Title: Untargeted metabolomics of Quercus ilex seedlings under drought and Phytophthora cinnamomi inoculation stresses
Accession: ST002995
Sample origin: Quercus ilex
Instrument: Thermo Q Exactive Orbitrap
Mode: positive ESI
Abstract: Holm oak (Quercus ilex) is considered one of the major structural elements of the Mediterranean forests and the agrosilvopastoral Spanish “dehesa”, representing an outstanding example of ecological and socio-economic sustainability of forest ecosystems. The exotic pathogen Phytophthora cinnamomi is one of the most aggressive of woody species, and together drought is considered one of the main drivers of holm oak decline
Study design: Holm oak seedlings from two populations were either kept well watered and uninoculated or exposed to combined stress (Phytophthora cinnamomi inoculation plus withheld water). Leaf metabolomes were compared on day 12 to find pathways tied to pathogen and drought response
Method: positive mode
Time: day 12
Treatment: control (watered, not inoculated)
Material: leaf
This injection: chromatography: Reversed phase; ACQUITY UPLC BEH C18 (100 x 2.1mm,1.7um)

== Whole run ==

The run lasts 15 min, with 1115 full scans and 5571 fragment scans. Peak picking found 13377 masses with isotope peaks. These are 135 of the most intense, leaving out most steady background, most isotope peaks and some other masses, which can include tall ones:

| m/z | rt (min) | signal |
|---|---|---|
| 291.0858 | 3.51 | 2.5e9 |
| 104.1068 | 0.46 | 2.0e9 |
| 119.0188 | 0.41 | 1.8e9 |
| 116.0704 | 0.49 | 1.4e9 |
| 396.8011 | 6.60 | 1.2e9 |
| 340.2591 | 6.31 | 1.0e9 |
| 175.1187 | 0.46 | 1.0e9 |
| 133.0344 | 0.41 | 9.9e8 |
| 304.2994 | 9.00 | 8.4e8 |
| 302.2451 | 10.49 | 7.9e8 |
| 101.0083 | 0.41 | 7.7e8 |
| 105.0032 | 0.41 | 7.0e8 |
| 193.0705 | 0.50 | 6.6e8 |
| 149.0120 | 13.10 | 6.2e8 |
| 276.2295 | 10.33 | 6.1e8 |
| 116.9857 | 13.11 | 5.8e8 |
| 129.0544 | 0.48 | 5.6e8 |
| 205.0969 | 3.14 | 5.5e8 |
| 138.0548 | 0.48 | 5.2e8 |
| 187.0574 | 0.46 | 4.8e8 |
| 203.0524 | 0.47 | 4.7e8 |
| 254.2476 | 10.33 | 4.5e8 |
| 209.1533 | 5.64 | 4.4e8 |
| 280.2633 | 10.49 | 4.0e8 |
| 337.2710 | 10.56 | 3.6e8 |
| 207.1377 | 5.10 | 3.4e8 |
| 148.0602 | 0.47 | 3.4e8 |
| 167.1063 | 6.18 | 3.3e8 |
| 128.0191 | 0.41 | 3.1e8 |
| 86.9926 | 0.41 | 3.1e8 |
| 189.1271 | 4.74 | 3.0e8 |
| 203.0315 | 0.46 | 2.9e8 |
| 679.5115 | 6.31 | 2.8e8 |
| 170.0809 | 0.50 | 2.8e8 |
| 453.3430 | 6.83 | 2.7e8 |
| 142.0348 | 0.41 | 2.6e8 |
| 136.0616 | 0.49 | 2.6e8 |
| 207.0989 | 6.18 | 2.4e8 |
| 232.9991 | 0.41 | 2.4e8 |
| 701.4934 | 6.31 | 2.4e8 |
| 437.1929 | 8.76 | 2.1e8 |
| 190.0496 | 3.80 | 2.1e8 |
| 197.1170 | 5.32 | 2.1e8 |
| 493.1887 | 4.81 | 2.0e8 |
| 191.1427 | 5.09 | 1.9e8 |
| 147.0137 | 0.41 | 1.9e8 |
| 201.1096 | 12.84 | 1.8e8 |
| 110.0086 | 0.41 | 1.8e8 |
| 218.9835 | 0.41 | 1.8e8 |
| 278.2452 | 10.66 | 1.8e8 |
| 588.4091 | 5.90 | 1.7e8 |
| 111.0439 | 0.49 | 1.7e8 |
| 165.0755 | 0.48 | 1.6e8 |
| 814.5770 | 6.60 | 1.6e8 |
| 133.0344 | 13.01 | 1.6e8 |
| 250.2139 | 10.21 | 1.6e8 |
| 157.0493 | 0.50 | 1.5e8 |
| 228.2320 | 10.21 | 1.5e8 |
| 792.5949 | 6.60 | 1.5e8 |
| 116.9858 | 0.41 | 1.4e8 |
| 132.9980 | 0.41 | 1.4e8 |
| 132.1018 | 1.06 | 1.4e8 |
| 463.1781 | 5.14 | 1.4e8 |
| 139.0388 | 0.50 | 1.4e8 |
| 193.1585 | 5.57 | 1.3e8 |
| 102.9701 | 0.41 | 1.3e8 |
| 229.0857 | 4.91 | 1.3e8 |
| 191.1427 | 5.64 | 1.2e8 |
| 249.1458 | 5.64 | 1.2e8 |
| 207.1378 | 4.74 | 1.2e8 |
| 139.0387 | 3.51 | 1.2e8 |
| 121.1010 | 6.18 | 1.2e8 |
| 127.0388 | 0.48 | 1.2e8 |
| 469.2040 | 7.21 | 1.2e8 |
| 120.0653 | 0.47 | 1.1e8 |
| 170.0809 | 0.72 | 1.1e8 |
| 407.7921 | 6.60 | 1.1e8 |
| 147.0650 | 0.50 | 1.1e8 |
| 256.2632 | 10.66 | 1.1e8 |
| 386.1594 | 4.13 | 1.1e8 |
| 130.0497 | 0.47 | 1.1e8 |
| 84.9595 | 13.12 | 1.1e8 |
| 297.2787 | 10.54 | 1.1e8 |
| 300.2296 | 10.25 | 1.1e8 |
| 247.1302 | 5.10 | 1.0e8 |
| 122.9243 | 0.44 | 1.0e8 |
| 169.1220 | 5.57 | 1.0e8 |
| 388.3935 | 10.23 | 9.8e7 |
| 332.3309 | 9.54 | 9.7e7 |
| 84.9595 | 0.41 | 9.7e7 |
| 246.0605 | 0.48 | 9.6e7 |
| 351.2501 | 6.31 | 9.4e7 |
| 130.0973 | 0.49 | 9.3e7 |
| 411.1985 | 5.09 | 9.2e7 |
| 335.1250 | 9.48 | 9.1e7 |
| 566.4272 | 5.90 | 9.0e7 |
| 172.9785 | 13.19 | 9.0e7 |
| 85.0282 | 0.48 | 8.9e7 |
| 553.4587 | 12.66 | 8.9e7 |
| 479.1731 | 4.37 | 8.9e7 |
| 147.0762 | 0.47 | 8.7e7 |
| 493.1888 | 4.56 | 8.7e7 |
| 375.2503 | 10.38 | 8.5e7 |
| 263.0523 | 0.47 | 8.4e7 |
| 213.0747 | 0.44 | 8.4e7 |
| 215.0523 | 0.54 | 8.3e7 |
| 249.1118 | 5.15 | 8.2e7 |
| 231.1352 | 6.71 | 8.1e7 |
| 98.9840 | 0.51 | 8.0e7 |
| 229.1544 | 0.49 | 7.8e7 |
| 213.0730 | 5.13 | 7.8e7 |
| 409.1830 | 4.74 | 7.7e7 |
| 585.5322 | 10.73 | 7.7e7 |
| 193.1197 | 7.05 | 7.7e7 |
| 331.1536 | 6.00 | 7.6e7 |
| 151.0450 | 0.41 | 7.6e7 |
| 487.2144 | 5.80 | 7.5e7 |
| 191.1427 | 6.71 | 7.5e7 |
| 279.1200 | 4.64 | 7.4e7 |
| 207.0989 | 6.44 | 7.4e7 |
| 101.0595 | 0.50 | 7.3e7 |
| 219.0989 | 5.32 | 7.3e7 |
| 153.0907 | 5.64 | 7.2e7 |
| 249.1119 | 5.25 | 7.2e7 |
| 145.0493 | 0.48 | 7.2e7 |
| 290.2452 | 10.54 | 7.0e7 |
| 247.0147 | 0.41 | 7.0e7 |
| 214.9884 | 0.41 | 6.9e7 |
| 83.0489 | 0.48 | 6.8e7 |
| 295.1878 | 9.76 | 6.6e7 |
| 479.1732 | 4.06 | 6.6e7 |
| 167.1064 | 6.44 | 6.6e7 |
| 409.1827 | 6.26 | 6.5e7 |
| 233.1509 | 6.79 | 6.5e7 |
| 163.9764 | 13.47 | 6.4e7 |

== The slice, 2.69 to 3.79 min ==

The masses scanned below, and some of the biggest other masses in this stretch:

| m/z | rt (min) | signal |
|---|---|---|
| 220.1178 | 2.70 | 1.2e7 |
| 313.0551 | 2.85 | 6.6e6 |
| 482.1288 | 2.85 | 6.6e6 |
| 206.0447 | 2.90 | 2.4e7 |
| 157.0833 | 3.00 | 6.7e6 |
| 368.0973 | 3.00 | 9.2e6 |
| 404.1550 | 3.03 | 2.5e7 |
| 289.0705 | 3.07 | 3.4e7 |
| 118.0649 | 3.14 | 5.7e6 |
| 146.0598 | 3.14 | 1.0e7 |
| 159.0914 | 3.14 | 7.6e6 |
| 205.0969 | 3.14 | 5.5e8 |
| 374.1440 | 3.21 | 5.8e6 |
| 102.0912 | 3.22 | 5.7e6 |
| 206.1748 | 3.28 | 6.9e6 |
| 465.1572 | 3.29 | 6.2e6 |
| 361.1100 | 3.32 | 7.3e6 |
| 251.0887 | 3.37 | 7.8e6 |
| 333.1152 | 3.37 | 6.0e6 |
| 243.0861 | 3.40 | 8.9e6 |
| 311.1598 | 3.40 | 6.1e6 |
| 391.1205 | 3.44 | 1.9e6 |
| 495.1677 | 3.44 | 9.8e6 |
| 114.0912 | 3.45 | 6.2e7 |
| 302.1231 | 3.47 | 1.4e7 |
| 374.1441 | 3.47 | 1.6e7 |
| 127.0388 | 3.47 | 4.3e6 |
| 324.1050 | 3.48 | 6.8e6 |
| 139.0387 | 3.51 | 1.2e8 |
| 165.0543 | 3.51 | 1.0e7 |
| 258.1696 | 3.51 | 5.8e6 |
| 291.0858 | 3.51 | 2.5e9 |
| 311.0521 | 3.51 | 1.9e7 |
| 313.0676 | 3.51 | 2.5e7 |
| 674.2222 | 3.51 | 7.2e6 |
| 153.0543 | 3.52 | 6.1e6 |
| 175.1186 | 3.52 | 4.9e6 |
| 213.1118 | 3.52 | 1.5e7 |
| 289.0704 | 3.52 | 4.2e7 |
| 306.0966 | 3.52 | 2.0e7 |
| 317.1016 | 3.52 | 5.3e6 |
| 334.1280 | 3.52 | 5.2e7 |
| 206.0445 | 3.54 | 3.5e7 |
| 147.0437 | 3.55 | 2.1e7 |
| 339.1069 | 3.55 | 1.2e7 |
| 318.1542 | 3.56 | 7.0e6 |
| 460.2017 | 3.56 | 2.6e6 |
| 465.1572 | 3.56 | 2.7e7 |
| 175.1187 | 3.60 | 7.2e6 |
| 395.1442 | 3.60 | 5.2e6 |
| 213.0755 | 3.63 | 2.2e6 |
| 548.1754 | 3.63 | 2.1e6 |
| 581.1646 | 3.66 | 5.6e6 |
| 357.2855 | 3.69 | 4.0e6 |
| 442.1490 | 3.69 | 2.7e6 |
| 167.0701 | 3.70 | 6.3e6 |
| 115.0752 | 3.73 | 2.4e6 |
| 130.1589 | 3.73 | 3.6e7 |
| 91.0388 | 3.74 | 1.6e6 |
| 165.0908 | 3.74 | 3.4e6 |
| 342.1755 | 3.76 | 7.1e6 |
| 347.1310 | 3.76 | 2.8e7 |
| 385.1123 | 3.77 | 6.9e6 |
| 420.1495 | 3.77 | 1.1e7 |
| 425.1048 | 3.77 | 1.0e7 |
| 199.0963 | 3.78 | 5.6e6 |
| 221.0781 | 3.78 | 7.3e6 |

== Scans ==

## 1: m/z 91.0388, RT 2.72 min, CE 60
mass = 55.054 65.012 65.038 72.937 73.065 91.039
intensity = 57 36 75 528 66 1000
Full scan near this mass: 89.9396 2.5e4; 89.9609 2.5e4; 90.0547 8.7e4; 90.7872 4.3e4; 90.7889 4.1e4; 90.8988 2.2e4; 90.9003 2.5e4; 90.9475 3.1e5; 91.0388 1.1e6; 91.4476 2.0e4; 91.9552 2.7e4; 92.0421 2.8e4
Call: Likely formula C3H6O3 ([M+H]+, ion C3H7O3+).

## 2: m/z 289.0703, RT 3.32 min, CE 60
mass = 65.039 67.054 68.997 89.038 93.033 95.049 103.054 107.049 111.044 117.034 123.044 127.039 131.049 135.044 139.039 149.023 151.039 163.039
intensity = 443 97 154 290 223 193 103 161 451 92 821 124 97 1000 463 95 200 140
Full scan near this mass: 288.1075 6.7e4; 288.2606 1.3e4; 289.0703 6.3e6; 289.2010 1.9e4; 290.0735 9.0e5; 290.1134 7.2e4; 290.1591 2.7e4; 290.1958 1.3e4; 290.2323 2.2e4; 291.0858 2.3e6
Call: Likely formula C15H12O6 ([M+H]+, ion C15H13O6+).
Assigned peaks:
  65.039: C5H5+
  67.054: C5H7+
  68.997: C3HO2+
  89.038: C7H5+
  93.033: C6H5O+
  95.049: C6H7O+
  103.054: C8H7+
  107.049: C7H7O+
  111.044: C6H7O2+
  117.034: C8H5O+
  123.044: C7H7O2+
  127.039: C6H7O3+
  131.049: C9H7O+
  135.044: C8H7O2+
  139.039: C7H7O3+
  149.023: C8H5O3+
  151.039: C8H7O3+
  163.039: C9H7O3+
Ranked candidates for C15H12O6 [M+H]+:
  2-(3,4-dihydroxyphenyl)-2H-chromene-3,5,7-triol, OC1=Cc2c(O)cc(O)cc2OC1c1ccc(O)c(O)c1 0.11
  O=C1Oc2cc(O)cc(O)c2CC1c1ccc(O)cc1O 0.03
  2-(2,6-dihydroxyphenyl)-5,7-dihydroxy-4H-chromen-3-one, O=C1Cc2c(O)cc(O)cc2OC1c1c(O)cccc1O 0.03
  other 0.83

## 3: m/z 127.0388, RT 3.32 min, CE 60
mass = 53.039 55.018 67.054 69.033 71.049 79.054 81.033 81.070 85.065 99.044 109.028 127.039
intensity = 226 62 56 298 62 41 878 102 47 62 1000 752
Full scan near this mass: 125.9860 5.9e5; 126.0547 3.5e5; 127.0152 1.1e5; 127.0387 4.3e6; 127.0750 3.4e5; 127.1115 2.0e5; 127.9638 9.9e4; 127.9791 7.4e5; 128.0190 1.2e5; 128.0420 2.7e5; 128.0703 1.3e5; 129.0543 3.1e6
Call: Ion formula C6H7O3+; adduct and structure open.
Assigned peaks:
  53.039: C4H5+
  55.018: C3H3O+
  69.033: C4H5O+
  71.049: C4H7O+
  81.033: C5H5O+
  99.044: C5H7O2+
  109.028: C6H5O2+
  127.039: precursor

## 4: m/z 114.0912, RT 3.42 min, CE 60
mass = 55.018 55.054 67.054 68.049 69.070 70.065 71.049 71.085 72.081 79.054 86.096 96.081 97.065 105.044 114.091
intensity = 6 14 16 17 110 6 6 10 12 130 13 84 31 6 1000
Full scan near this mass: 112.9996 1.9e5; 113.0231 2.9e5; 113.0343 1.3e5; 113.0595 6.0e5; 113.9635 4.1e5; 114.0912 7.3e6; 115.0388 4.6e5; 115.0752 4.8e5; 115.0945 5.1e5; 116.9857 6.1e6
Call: Ion formula C6H12NO+; adduct and structure open.
Assigned peaks:
  55.018: C3H3O+
  55.054: C4H7+
  67.054: C5H7+
  68.049: C4H6N+
  69.070: C5H9+
  70.065: C4H8N+
  71.049: C4H7O+
  71.085: C5H11+
  72.081: C4H10N+
  79.054: C6H7+
  86.096: C5H12N+
  96.081: C6H10N+
  97.065: C6H9O+
  114.091: precursor

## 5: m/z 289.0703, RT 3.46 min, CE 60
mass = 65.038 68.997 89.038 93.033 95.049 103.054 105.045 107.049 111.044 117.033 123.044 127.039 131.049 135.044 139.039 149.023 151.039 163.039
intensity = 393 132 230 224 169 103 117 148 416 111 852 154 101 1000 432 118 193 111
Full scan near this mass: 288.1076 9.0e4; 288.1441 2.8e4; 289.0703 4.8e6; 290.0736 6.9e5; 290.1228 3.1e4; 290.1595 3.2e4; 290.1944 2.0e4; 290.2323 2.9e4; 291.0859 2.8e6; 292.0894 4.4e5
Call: Likely formula C15H12O6 ([M+H]+, ion C15H13O6+).
Assigned peaks:
  65.038: C5H5+
  68.997: C3HO2+
  89.038: C7H5+
  93.033: C6H5O+
  95.049: C6H7O+
  103.054: C8H7+
  107.049: C7H7O+
  111.044: C6H7O2+
  117.033: C8H5O+
  123.044: C7H7O2+
  127.039: C6H7O3+
  131.049: C9H7O+
  135.044: C8H7O2+
  139.039: C7H7O3+
  149.023: C8H5O3+
  151.039: C8H7O3+
  163.039: C9H7O3+
Ranked candidates for C15H12O6 [M+H]+:
  2-(3,4-dihydroxyphenyl)-2H-chromene-3,5,7-triol, OC1=Cc2c(O)cc(O)cc2OC1c1ccc(O)c(O)c1 0.11
  O=C1Oc2cc(O)cc(O)c2CC1c1ccc(O)cc1O 0.03
  2-(2,6-dihydroxyphenyl)-5,7-dihydroxy-4H-chromen-3-one, O=C1Cc2c(O)cc(O)cc2OC1c1c(O)cccc1O 0.03
  other 0.83

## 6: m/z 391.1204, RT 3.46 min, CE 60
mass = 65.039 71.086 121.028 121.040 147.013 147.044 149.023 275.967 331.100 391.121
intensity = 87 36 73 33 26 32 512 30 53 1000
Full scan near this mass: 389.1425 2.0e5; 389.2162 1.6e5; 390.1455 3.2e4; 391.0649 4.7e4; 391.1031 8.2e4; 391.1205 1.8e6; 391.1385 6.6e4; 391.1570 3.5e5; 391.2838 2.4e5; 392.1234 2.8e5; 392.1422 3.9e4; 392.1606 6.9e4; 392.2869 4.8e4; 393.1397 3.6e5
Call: Precursor loses C2H4O2 to 331.100. By mass alone: 71.086 C5H11+, 65.039 C5H5+.

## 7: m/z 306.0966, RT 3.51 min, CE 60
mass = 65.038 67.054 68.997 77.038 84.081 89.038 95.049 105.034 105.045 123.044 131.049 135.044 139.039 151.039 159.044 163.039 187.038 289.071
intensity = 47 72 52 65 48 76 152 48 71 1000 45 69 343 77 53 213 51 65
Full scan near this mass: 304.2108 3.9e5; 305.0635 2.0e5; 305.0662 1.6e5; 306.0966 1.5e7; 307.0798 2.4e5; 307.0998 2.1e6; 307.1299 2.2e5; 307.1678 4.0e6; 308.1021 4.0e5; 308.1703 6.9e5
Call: Comes out with scan 2, and together they fit one molecule, C15H12O6, as [M+H]+ there and [M+NH4]+ here. So this ion is probably C15H16NO6+.
Assigned peaks:
  65.038: C5H5+
  67.054: C5H7+
  68.997: C3HO2+
  77.038: C6H5+
  89.038: C7H5+
  95.049: C6H7O+
  105.034: C7H5O+
  123.044: C7H7O2+
  131.049: C9H7O+
  135.044: C8H7O2+
  139.039: C7H7O3+
  151.039: C8H7O3+
  159.044: C10H7O2+
  163.039: C9H7O3+
  187.038: C11H7O3+
  289.071: C15H13O6+

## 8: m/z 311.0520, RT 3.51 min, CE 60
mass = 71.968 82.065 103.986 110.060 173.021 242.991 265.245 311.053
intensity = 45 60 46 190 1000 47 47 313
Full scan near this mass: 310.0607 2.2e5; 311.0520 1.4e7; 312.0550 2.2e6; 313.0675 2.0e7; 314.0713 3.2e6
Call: Appears at about the same time as scan 2, and the two masses fit one molecule, C15H12O6, as [M+H]+ there and [M+Na]+ here. So this ion is probably C15H12NaO6+.
Assigned peaks:
  173.021: C8H6NaO3+
  311.053: precursor

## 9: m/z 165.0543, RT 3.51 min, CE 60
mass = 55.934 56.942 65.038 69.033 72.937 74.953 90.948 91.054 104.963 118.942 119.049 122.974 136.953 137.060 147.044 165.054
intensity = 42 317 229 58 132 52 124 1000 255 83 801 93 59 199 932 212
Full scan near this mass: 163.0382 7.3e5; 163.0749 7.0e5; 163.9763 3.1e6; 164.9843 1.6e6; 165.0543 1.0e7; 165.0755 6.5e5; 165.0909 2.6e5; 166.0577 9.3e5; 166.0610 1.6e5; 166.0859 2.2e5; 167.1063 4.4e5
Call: Ion formula C9H9O3+; adduct and structure open.
Assigned peaks:
  65.038: C5H5+
  69.033: C4H5O+
  91.054: C7H7+
  119.049: C8H7O+
  137.060: C8H9O2+
  147.044: C9H7O2+
  165.054: precursor

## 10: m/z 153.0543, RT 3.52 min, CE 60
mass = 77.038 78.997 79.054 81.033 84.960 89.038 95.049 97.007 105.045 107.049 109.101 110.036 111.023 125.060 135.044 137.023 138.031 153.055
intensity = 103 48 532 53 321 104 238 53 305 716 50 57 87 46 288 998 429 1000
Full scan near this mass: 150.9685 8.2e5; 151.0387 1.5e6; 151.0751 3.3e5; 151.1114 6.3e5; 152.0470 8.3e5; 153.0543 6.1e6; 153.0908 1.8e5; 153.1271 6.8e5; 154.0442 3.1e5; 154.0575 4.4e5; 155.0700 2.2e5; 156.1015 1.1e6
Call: Likely formula C8H8O3 ([M+H]+, ion C8H9O3+).
Assigned peaks:
  77.038: C6H5+
  79.054: C6H7+
  81.033: C5H5O+
  89.038: C7H5+
  95.049: C6H7O+
  107.049: C7H7O+
  125.060: C7H9O2+
  135.044: C8H7O2+
  137.023: C7H5O3+
  138.031: C7H6O3+•
  153.055: precursor
Ranked candidates for C8H8O3 [M+H]+:
  2',4'-dihydroxyacetophenone, CC(=O)c1ccc(O)cc1O 0.11
  2',3'-Dihydroxyacetophenone, CC(=O)c1cccc(O)c1O 0.11
  2,6-dihydroxyacetophenone, CC(=O)c1c(O)cccc1O 0.06
  other 0.72

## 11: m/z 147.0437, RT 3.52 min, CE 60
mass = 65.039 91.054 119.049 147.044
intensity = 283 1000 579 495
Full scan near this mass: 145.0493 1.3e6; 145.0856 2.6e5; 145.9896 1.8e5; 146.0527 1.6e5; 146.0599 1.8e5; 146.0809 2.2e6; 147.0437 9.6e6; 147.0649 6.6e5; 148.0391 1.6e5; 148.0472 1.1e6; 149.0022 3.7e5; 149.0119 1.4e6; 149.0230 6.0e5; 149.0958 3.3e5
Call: Ion formula C9H7O2+; adduct and structure open. Possibly formed in the source.
Assigned peaks:
  65.039: C5H5+
  91.054: C7H7+
  119.049: C8H7O+
  147.044: precursor

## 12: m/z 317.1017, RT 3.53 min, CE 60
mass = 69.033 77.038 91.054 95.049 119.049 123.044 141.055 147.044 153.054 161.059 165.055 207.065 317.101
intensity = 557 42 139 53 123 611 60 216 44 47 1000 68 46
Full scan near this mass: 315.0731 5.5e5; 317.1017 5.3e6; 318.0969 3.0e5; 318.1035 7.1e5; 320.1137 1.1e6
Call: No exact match. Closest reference: 3`,4,4`,5,7-Pentahydroxyflavan, Oc1cc(O)c2c(c1)OC(c1ccc(O)c(O)c1)CC2O ([M+H]+ 291.0863), shifted by +26.0157 (+C2H2). Formula C17H16O6, [M+H]+. Reads as C2H2 more (two carbons and a double bond). The scaffold is a hypothesis.
Assigned peaks:
  69.033: C4H5O+
  77.038: C6H5+
  91.054: C7H7+
  95.049: C6H7O+
  119.049: C8H7O+
  123.044: C7H7O2+
  147.044: C9H7O2+
  153.054: C8H9O3+
  161.059: C10H9O2+
  165.055: C9H9O3+
  317.101: precursor

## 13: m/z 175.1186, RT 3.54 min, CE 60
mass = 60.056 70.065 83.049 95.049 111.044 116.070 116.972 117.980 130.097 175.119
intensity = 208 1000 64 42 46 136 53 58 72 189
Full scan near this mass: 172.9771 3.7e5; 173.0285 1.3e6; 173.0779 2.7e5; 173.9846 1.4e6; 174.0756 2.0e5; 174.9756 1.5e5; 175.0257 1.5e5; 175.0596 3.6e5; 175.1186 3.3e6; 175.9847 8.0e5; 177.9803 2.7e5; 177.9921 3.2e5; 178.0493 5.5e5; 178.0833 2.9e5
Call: Likely formula C6H14N4O2 ([M+H]+, ion C6H15N4O2+). Class: Carboxylic acids and derivatives.
Assigned peaks:
  70.065: C4H8N+
  116.070: C5H10NO2+
  130.097: C5H12N3O+
  175.119: precursor
Ranked candidates for C6H14N4O2 [M+H]+:
  Arginine, NC(N)=NCCCC(N)C(=O)O 0.33
  other 0.67

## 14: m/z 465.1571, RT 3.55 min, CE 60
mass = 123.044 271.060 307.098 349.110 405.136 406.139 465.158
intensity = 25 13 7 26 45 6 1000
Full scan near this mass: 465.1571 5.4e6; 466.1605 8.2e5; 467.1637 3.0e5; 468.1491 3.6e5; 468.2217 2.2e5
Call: Ion formula C17H30NaO13+; adduct and structure open.
Assigned peaks:
  123.044: C7H7O2+
  349.110: C12H22NaO10+
  405.136: C15H26NaO11+
  465.158: precursor

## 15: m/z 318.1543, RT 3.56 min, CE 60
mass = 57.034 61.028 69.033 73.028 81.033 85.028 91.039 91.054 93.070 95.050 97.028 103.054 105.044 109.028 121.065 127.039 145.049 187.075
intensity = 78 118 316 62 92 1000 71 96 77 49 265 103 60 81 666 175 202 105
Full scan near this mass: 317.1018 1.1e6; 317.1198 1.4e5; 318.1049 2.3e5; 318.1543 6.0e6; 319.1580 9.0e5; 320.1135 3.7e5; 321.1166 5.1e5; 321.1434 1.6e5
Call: C14H20O7, seen as [M+NH4]+. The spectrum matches Salidroside, OCC1OC(OCCc2ccc(O)cc2)C(O)C(O)C1O (MSI level 2). The spectrum does not separate it from 2-[4-(2-hydroxyethyl)phenoxy]-6-(hydroxymethyl)oxane-3,4,5-triol (OCCc1ccc(OC2OC(CO)C(O)C(O)C2O)cc1).
Assigned peaks:
  57.034: C3H5O+
  61.028: C2H5O2+
  69.033: C4H5O+
  73.028: C3H5O2+
  81.033: C5H5O+
  85.028: C4H5O2+
  91.039: C3H7O3+
  93.070: C7H9+
  97.028: C5H5O2+
  109.028: C6H5O2+
  121.065: C8H9O+
  127.039: C6H7O3+
  145.049: C6H9O4+
  187.075: C12H11O2+

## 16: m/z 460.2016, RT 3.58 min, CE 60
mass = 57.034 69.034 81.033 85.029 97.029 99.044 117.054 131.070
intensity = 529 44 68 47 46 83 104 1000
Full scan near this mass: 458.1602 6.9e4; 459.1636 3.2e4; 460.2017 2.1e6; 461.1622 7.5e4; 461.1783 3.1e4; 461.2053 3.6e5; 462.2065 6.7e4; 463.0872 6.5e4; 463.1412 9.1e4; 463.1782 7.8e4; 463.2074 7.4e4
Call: Best ion formula, uncertain: C17H34NO13+. Another ion of the same compound would help confirm this.
Assigned peaks:
  57.034: C3H5O+
  69.034: C4H5O+
  81.033: C5H5O+
  85.029: C4H5O2+
  97.029: C5H5O2+
  99.044: C5H7O2+
  117.054: C5H9O3+
  131.070: C6H11O3+

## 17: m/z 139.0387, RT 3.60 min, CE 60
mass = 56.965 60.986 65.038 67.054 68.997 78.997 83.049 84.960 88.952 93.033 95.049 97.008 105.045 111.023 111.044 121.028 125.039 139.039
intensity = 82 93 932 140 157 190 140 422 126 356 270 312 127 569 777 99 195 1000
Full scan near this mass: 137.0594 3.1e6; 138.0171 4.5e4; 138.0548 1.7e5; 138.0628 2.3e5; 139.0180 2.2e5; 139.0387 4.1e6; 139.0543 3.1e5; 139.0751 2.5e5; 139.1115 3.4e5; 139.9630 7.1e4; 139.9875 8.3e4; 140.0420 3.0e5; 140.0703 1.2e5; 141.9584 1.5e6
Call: Ion formula C7H7O3+; adduct and structure open.
Assigned peaks:
  65.038: C5H5+
  67.054: C5H7+
  68.997: C3HO2+
  83.049: C5H7O+
  93.033: C6H5O+
  95.049: C6H7O+
  111.044: C6H7O2+
  121.028: C7H5O2+
  139.039: precursor
Ranked candidates for C7H6O3 [M+H]+:
  O=c1ccc(O)cc(O)c1 (in silico) 0.09
  2-hydroxy-5-methylcyclohexa-2,5-diene-1,4-dione, CC1=CC(=O)C(O)=CC1=O 0.03
  O=c1cc(O)cccc1O (in silico) 0.03
  2,4-Dihydroxybenzaldehyde, O=Cc1ccc(O)cc1O 0.03
  other 0.82

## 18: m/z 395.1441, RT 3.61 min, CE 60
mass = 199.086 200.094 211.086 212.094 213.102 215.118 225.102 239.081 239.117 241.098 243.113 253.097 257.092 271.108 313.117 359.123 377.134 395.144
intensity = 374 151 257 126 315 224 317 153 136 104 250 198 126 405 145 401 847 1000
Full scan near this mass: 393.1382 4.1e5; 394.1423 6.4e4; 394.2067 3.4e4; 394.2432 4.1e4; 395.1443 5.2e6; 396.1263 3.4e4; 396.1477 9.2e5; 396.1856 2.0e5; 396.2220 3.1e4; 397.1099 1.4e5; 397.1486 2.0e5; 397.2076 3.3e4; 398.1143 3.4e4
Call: Likely formula C18H22N2O8 ([M+H]+, ion C18H23N2O8+).
Assigned peaks:
  199.086: C12H11N2O+
  200.094: C12H12N2O+•
  211.086: C13H11N2O+
  212.094: C13H12N2O+•
  213.102: C13H13N2O+
  215.118: C13H15N2O+
  225.102: C14H13N2O+
  239.117: C15H15N2O+
  241.098: C14H13N2O2+
  243.113: C14H15N2O2+
  253.097: C15H13N2O2+
  257.092: C14H13N2O3+
  271.108: C15H15N2O3+
  313.117: C17H17N2O4+
  359.123: C18H19N2O6+
  377.134: C18H21N2O7+
  395.144: precursor

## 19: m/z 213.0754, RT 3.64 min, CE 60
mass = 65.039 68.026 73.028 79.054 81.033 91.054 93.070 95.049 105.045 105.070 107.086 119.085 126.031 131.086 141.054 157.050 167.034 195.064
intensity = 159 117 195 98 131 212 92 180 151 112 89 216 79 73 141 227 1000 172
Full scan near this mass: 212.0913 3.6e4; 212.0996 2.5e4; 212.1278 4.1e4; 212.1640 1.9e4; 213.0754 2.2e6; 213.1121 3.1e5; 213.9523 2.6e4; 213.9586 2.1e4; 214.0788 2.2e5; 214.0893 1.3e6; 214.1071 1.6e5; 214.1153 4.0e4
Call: Likely formula C10H12O5 ([M+H]+, ion C10H13O5+).
Assigned peaks:
  65.039: C5H5+
  73.028: C3H5O2+
  79.054: C6H7+
  81.033: C5H5O+
  91.054: C7H7+
  93.070: C7H9+
  95.049: C6H7O+
  105.070: C8H9+
  107.086: C8H11+
  141.054: C7H9O3+
  157.050: C7H9O4+
  167.034: C8H7O4+
  195.064: C10H11O4+
Ranked candidates for C10H12O5 [M+H]+:
  COc1cc(C(=O)CCO)cc(O)c1O (in silico) 0.19
  5-(1,3-dioxolan-2-yl)-3-methoxybenzene-1,2-diol, COc1cc(C2OCCO2)cc(O)c1O 0.06
  other 0.75

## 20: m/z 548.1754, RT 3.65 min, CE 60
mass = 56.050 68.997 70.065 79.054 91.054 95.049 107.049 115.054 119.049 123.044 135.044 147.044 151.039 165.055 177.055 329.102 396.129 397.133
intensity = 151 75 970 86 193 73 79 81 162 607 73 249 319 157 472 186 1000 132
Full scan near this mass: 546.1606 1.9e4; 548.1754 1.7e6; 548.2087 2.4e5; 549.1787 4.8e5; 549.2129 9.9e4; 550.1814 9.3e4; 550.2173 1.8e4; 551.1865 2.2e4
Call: Best ion formula, uncertain: C26H30NO12+.
Assigned peaks:
  56.050: C3H6N+
  68.997: C3HO2+
  70.065: C4H8N+
  79.054: C6H7+
  91.054: C7H7+
  95.049: C6H7O+
  107.049: C7H7O+
  115.054: C9H7+
  119.049: C8H7O+
  123.044: C7H7O2+
  135.044: C8H7O2+
  147.044: C9H7O2+
  151.039: C8H7O3+
  165.055: C9H9O3+
  177.055: C10H9O3+
  329.102: C18H17O6+
  396.129: C18H22NO9+

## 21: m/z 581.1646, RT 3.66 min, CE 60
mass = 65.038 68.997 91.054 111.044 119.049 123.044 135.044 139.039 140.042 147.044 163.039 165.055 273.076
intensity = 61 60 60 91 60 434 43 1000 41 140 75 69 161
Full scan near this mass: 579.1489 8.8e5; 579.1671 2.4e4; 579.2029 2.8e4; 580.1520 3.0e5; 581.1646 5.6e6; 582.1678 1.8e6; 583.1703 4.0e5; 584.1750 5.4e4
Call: Ion formula C30H29O12+; adduct and structure open. Class: Flavonoids.
Assigned peaks:
  65.038: C5H5+
  68.997: C3HO2+
  91.054: C7H7+
  111.044: C6H7O2+
  119.049: C8H7O+
  123.044: C7H7O2+
  135.044: C8H7O2+
  139.039: C7H7O3+
  147.044: C9H7O2+
  163.039: C9H7O3+
  165.055: C9H9O3+
  273.076: C15H13O5+

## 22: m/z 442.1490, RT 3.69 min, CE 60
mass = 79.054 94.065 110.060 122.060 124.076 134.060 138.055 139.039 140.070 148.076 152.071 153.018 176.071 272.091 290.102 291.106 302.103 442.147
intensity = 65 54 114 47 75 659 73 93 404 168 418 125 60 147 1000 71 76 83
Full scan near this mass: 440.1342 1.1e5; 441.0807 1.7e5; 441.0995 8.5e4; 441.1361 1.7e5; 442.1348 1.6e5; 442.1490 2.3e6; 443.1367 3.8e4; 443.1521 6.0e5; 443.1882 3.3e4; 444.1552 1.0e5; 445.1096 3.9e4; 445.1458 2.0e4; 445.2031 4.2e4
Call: Likely formula C23H23NO8 ([M+H]+, ion C23H24NO8+).
Assigned peaks:
  79.054: C6H7+
  94.065: C6H8N+
  110.060: C6H8NO+
  122.060: C7H8NO+
  124.076: C7H10NO+
  134.060: C8H8NO+
  138.055: C7H8NO2+
  139.039: C7H7O3+
  140.070: C7H10NO2+
  148.076: C9H10NO+
  152.071: C8H10NO2+
  153.018: C7H5O4+
  176.071: C10H10NO2+
  272.091: C15H14NO4+
  290.102: C15H16NO5+
  302.103: C16H16NO5+
  442.147: precursor
Ranked candidates for C23H23NO8 [M+H]+:
  Cc1ncc(CO)c(Cc2c(O)cc(O)c3c2OC(c2ccc(O)c(O)c2)C(O)C3)c1O (in silico) 0.15
  other 0.85

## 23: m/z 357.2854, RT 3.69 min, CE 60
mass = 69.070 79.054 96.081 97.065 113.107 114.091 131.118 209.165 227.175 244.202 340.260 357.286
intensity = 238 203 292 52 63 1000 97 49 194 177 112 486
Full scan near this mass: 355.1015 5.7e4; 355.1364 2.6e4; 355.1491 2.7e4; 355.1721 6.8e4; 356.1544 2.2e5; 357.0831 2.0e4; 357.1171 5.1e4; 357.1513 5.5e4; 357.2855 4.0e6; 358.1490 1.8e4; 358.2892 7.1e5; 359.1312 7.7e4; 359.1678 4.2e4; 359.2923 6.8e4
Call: Likely formula C18H36N4O3 ([M+H]+, ion C18H37N4O3+).
Assigned peaks:
  69.070: C5H9+
  79.054: C6H7+
  96.081: C6H10N+
  97.065: C6H9O+
  113.107: C6H13N2+
  114.091: C6H12NO+
  131.118: C6H15N2O+
  209.165: C12H21N2O+
  227.175: C12H23N2O2+
  244.202: C12H26N3O2+
  340.260: C18H34N3O3+
  357.286: precursor
Ranked candidates for C18H36N4O3 [M+H]+:
  NCCCCCC(=O)NCCCCCC(=O)NCCCCCC(N)=O (in silico) 0.21
  other 0.79

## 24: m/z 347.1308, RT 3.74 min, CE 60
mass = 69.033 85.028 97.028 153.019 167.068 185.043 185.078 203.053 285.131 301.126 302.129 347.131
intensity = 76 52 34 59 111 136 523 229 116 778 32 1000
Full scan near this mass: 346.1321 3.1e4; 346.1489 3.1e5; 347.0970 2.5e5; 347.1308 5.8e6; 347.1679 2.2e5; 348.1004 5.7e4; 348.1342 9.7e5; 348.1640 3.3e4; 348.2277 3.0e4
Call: Likely formula C13H24O9 ([M+Na]+, ion C13H24NaO9+).
Assigned peaks:
  69.033: C4H5O+
  85.028: C4H5O2+
  97.028: C5H5O2+
  153.019: C7H5O4+
  167.068: C7H12NaO3+
  185.043: C6H10NaO5+
  185.078: C7H14NaO4+
  203.053: C6H12NaO6+
  285.131: C12H22NaO6+
  301.126: C12H22NaO7+
  347.131: precursor
Ranked candidates for C13H24O9 [M+Na]+:
  O=C(O)C(O)CCCCCOC1OC(CO)C(O)C(O)C1O (in silico) 0.11
  other 0.89

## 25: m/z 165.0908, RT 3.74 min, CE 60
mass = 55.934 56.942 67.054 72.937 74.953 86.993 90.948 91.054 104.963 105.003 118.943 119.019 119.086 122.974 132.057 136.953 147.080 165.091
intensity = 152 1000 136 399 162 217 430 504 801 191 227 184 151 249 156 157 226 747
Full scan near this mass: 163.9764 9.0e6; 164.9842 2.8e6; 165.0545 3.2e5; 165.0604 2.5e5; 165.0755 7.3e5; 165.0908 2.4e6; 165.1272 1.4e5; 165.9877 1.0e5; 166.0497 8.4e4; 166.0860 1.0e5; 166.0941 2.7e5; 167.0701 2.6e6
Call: Best ion formula, uncertain: C10H13O2+. Some main peaks are unassigned, so the spectrum may be mixed. The spectrum may be mixed.

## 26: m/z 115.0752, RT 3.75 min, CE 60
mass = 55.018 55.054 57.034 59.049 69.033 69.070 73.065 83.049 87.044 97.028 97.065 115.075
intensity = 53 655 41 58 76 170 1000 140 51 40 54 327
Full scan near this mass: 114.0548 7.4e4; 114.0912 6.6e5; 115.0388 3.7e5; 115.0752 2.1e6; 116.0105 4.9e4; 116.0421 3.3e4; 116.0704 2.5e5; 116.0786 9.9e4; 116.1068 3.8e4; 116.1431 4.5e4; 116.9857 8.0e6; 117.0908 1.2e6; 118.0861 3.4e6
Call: Ion formula C6H11O2+; adduct and structure open.
Assigned peaks:
  55.018: C3H3O+
  55.054: C4H7+
  57.034: C3H5O+
  59.049: C3H7O+
  69.033: C4H5O+
  69.070: C5H9+
  73.065: C4H9O+
  83.049: C5H7O+
  87.044: C4H7O2+
  97.065: C6H9O+
  115.075: precursor

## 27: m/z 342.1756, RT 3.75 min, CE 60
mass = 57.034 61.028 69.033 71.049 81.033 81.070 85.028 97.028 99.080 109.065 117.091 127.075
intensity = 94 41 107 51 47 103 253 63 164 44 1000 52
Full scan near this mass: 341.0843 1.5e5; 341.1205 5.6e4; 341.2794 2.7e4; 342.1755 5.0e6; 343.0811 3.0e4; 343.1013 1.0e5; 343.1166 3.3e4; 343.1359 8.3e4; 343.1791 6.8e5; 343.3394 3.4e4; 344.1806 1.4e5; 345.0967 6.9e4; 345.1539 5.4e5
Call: Appears at about the same time as scan 24, and together they fit one molecule, C13H24O9, as [M+Na]+ there and [M+NH4]+ here. The ion is then C13H28NO9+.
Assigned peaks:
  57.034: C3H5O+
  61.028: C2H5O2+
  69.033: C4H5O+
  71.049: C4H7O+
  81.033: C5H5O+
  81.070: C6H9+
  85.028: C4H5O2+
  97.028: C5H5O2+
  99.080: C6H11O+
  109.065: C7H9O+
  117.091: C6H13O2+
  127.075: C7H11O2+

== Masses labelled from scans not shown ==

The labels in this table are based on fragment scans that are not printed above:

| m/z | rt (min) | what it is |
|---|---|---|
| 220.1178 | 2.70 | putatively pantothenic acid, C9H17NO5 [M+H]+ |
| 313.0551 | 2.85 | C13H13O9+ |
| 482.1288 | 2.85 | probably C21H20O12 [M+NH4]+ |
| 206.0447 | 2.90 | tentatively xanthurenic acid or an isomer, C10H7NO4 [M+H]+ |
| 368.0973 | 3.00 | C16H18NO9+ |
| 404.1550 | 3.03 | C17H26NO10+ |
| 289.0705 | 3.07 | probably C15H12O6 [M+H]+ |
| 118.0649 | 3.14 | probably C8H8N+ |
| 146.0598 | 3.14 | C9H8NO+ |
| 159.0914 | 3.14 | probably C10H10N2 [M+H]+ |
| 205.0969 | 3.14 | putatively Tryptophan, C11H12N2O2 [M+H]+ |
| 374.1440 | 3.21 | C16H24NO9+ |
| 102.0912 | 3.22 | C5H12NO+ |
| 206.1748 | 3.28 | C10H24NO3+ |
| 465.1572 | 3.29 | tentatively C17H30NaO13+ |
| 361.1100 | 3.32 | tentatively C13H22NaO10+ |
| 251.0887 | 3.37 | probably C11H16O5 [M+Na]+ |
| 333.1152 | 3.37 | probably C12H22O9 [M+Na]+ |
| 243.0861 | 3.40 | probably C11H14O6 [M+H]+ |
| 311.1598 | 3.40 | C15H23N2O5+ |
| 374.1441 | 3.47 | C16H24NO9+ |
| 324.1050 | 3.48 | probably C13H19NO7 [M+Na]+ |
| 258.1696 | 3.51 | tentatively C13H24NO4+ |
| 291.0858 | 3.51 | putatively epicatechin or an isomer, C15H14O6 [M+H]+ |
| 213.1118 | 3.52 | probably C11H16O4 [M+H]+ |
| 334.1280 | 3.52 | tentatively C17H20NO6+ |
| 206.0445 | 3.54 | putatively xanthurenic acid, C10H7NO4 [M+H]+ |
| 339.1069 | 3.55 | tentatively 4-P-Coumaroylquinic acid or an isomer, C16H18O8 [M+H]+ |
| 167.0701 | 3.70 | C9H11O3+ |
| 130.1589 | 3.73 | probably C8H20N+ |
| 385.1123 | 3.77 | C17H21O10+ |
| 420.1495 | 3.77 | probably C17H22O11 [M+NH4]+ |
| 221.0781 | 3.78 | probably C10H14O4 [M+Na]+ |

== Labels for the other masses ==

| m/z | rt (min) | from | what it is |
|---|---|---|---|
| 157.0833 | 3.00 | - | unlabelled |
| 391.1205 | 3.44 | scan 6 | unlabelled |
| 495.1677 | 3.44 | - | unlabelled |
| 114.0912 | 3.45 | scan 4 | C6H12NO+ |
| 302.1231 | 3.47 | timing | probably [M+H]+ of the molecule that gives 324.1050 (C13H19NO7) |
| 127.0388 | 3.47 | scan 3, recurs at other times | C6H7O3+ (perhaps background, or a peak's tail) |
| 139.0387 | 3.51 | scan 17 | C7H7O3+ |
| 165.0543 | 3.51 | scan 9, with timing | C9H9O3+, probably an in-source fragment of the molecule that gives 317.1016 (C17H16O6) |
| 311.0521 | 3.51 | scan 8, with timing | probably [M+Na]+ of the molecule that gives 289.0704 (C15H12O6) |
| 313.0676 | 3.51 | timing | probably [M+Na]+ of the molecule that gives 291.0858 (putatively epicatechin or an isomer) |
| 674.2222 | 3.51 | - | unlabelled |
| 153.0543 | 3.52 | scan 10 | probably C8H8O3 [M+H]+ |
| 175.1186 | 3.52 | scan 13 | probably C6H14N4O2 [M+H]+ |
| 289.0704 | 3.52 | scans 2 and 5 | probably C15H12O6 [M+H]+ |
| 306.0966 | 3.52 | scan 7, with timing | probably [M+NH4]+ of the molecule that gives 289.0704 (C15H12O6) |
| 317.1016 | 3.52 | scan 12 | probably C17H16O6 [M+H]+ |
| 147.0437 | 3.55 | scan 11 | C9H7O2+ |
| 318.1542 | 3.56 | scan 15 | putatively Salidroside or an isomer, C14H20O7 [M+NH4]+ |
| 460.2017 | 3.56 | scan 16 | tentatively C17H34NO13+ |
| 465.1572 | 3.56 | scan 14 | C17H30NaO13+ |
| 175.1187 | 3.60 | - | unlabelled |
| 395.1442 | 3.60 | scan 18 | probably C18H22N2O8 [M+H]+ |
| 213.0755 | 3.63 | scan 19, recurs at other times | probably C10H12O5 [M+H]+ (perhaps background, or a peak's tail) |
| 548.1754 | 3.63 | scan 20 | tentatively C26H30NO12+ |
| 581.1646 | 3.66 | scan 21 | C30H29O12+ |
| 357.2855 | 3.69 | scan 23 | probably C18H36N4O3 [M+H]+ |
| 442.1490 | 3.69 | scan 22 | probably C23H23NO8 [M+H]+ |
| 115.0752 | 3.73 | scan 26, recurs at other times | C6H11O2+ (perhaps background, or a peak's tail) |
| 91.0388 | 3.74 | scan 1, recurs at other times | probably C3H6O3 [M+H]+ (perhaps background, or a peak's tail) |
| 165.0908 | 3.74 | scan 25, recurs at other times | tentatively C10H13O2+ (the spectrum may be mixed) (perhaps background, or a peak's tail) |
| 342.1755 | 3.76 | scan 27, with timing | probably [M+NH4]+ of the molecule that gives 347.1310 (C13H24O9) |
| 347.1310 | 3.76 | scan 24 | probably C13H24O9 [M+Na]+ |
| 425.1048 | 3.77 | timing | probably [M+Na]+ of the molecule that gives 420.1495 (C17H22O11) |
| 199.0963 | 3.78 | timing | probably [M+H]+ of the molecule that gives 221.0781 (C10H14O4) |

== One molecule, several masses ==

- At 3.48 min, 2 masses probably come from one molecule, C13H19NO7: 324.1050 [M+Na]+ and 302.1231 [M+H]+.
- At 3.51 min, 2 masses probably come from one molecule, putatively epicatechin or an isomer (C15H14O6): 291.0858 [M+H]+ and 313.0676 [M+Na]+.
- At 3.52 min, 3 masses probably come from one molecule, C15H12O6: 289.0704 [M+H]+, 311.0521 [M+Na]+ and 306.0966 [M+NH4]+.
- At 3.52 min, 2 masses probably come from one molecule, C17H16O6: 317.1016 [M+H]+ and 165.0543 fragment.
- At 3.76 min, 2 masses probably come from one molecule, C13H24O9: 347.1310 [M+Na]+ and 342.1755 [M+NH4]+.
- At 3.77 min, 2 masses probably come from one molecule, C17H22O11: 420.1495 [M+NH4]+ and 425.1048 [M+Na]+.
- At 3.78 min, 2 masses probably come from one molecule, C10H14O4: 221.0781 [M+Na]+ and 199.0963 [M+H]+.